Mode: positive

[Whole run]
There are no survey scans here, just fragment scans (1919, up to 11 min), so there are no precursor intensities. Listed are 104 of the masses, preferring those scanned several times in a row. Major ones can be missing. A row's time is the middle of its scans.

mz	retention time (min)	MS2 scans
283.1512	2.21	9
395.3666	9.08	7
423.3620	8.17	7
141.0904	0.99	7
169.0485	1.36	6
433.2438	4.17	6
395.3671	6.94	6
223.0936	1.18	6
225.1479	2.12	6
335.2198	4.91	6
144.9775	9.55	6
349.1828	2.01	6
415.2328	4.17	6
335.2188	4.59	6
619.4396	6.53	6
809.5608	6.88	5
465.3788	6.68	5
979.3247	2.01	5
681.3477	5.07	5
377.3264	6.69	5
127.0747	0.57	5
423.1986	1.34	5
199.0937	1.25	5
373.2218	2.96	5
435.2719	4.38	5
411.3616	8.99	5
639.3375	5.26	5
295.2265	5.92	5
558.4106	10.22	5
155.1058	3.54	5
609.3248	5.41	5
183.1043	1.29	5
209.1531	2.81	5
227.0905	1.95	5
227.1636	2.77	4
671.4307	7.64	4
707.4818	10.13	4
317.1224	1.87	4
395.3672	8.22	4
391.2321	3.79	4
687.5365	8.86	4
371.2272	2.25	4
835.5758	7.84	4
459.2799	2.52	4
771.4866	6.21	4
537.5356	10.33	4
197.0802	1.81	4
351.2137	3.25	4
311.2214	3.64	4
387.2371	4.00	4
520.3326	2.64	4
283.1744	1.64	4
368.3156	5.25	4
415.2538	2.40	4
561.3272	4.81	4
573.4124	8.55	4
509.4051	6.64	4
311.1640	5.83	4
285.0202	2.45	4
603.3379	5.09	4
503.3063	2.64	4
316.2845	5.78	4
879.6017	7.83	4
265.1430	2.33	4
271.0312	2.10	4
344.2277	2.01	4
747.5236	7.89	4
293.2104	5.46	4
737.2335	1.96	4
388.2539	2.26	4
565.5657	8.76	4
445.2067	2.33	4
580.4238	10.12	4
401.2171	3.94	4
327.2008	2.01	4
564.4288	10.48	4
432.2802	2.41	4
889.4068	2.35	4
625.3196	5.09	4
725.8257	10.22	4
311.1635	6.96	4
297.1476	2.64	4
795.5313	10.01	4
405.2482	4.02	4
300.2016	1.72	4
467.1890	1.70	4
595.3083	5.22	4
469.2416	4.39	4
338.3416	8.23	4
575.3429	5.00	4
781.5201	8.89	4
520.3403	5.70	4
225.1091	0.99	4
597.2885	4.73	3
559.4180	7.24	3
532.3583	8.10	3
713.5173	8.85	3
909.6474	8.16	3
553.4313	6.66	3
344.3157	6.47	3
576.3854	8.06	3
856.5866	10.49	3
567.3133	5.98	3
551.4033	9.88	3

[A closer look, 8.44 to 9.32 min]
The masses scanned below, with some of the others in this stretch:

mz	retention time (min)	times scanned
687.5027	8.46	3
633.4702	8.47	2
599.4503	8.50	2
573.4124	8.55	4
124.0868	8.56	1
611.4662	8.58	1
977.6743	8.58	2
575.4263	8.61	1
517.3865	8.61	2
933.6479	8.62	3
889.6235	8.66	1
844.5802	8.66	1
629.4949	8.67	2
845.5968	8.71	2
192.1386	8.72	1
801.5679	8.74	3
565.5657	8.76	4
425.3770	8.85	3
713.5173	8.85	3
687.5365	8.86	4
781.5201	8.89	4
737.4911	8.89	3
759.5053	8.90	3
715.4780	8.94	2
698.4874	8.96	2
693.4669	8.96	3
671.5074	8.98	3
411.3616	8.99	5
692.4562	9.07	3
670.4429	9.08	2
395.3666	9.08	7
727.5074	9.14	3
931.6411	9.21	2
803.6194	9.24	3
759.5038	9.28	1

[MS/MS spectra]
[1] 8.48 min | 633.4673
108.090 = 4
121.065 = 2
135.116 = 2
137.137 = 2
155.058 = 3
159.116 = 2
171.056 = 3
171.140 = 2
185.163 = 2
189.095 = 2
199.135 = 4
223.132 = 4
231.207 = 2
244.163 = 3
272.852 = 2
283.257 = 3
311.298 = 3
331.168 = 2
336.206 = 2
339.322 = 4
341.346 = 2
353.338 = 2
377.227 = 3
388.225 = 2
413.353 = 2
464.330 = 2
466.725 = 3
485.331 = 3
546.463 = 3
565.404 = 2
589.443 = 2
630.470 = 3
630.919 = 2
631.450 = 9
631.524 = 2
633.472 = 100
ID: Tentative composition C38H65O7+. A better scan would help confirm this.

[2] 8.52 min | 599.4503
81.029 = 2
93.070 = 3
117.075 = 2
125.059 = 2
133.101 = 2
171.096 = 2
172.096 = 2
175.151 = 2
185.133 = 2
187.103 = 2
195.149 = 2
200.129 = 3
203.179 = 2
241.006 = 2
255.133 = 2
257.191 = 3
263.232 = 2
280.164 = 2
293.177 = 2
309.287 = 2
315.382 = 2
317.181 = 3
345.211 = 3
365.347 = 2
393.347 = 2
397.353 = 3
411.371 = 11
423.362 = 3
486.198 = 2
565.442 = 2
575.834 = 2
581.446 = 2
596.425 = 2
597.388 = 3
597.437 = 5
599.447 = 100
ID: By mass alone: 172.096 C8H14NO3+, 133.101 C10H13+, 93.070 C7H9+.

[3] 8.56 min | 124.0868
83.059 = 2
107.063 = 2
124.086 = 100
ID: Ion formula C6H10N3+; adduct and structure open. A better scan would help confirm this.

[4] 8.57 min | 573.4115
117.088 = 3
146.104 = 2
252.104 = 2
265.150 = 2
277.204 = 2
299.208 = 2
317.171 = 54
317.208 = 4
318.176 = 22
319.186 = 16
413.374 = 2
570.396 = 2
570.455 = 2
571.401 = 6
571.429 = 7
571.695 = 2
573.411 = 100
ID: Tentative composition C35H57O6+. A better scan would help confirm this.

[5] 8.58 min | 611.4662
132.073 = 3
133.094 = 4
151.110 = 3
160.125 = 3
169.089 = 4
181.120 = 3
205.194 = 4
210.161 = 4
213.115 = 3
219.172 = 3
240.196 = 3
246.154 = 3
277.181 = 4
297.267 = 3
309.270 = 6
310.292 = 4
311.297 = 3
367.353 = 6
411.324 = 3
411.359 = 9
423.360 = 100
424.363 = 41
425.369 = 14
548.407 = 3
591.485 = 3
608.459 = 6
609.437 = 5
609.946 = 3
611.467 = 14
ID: Likely formula C39H62O5 ([M+H]+, ion C39H63O5+). Likely class: Prenol lipids. A better scan would help confirm this.
Assigned peaks: 611.467 = C39H63O5+ precursor; 423.360 = C30H47O+ (loss of C9H16O4); 411.359 = C29H47O+

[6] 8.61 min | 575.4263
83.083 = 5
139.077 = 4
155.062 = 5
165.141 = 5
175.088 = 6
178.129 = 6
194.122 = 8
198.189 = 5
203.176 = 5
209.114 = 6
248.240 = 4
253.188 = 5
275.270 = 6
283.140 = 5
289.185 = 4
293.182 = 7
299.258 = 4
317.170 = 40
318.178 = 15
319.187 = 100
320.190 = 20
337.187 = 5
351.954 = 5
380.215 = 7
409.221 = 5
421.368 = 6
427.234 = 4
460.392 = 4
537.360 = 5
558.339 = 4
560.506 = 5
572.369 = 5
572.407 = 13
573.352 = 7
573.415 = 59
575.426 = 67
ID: Tentative composition C35H59O6+. A better scan would help confirm this. Some main peaks are unassigned, so the spectrum may be mixed.

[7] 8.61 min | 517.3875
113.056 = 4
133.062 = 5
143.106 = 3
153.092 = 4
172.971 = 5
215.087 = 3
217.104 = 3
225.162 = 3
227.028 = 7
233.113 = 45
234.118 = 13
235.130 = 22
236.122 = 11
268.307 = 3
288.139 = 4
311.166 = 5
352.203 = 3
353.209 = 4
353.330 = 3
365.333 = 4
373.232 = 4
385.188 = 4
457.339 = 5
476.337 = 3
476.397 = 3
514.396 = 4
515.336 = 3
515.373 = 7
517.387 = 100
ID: Tentative composition C32H53O5+. A better scan would help confirm this.

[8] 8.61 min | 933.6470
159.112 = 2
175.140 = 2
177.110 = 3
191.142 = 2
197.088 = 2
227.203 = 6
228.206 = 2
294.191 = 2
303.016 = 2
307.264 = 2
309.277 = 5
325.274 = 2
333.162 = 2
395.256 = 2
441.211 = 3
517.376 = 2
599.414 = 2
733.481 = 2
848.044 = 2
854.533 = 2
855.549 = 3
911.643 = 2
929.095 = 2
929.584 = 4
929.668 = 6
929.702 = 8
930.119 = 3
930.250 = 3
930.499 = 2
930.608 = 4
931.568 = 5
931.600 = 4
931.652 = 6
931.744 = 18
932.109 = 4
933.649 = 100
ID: Tentative composition C48H94NaO15+. This ion alone may not settle the call.

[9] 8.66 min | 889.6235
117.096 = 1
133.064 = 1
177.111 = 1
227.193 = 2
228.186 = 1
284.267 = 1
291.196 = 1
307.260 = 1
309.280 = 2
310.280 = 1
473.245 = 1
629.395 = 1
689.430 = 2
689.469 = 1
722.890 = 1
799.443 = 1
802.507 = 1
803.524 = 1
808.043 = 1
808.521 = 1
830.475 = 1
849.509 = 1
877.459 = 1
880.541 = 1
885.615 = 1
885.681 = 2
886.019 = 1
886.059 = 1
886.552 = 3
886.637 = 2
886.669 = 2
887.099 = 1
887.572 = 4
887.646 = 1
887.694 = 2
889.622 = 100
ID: Tentative composition C46H90NaO14+. A better scan would help confirm this.

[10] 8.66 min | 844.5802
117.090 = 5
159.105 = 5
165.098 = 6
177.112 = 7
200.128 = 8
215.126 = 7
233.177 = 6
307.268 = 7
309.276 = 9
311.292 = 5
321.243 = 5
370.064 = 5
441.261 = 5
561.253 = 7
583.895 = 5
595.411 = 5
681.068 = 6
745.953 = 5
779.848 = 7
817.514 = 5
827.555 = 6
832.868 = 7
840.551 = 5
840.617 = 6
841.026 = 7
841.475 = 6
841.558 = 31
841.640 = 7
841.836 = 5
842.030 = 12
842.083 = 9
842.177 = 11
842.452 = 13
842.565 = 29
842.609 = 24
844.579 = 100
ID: Tentative composition C47H84NNaO8P+. This ion alone may not settle the call.

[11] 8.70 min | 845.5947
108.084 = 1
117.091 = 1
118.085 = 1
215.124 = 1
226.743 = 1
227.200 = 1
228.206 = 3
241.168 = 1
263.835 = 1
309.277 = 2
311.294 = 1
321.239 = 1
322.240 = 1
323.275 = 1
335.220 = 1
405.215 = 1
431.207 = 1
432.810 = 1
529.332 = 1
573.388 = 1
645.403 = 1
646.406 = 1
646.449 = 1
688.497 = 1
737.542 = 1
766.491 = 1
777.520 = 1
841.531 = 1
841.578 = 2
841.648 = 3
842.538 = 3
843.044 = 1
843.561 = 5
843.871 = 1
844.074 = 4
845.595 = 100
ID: Tentative composition C44H86NaO13+. A better scan would help confirm this.

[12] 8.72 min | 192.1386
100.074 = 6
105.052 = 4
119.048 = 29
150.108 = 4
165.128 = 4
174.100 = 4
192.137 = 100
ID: Ion formula C12H18NO+; adduct and structure open. A better scan would help confirm this.
Assigned peaks: 192.137 = C12H18NO+ precursor; 119.048 = C8H7O+ (loss of C4H11N)

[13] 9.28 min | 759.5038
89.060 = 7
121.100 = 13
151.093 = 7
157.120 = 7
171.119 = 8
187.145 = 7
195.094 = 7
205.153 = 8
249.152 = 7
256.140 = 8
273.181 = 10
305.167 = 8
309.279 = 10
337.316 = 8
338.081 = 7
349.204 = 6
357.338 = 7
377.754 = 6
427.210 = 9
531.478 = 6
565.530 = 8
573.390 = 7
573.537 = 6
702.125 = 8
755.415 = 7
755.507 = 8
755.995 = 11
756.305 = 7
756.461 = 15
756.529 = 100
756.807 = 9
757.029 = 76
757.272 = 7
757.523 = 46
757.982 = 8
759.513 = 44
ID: By mass alone: 121.100 C9H13+, 89.060 C4H9O2+.

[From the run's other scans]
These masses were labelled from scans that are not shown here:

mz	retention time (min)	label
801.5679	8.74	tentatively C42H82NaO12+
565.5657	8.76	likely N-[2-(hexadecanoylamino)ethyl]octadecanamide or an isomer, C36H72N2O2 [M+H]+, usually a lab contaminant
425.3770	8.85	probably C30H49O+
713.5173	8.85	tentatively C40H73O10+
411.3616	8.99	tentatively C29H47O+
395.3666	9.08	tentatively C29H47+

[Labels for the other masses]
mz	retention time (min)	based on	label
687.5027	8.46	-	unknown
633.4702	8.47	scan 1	tentatively C38H65O7+, in a PEG-type series, so probably a contaminant
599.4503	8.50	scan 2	unknown
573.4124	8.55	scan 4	tentatively C35H57O6+
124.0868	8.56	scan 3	probably C6H10N3+
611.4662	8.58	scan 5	probably C39H62O5 [M+H]+
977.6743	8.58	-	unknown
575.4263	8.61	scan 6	tentatively C35H59O6+ (the spectrum may be mixed)
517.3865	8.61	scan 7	tentatively C32H53O5+
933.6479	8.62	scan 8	tentatively C48H94NaO15+
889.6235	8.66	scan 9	tentatively C46H90NaO14+
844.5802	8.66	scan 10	tentatively C47H84NNaO8P+
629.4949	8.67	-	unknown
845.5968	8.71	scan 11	tentatively C44H86NaO13+
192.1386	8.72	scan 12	probably C12H18NO+
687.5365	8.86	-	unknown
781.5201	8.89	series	likely a PEG-type polymer or detergent, in a series 44.026 Da apart in neutral mass
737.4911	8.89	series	likely a PEG-type polymer or detergent, in a series 44.026 Da apart in neutral mass
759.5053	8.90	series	likely a PEG-type polymer or detergent, in a series 44.026 Da apart in neutral mass
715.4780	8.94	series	likely a PEG-type polymer or detergent, in a series 44.026 Da apart in neutral mass
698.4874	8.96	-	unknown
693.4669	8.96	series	likely a PEG-type polymer or detergent, in a series 44.026 Da apart in neutral mass
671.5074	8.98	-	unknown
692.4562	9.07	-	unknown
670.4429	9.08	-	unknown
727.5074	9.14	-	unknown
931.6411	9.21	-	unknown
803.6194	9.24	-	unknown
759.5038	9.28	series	likely a PEG-type polymer or detergent, in a series 44.026 Da apart in neutral mass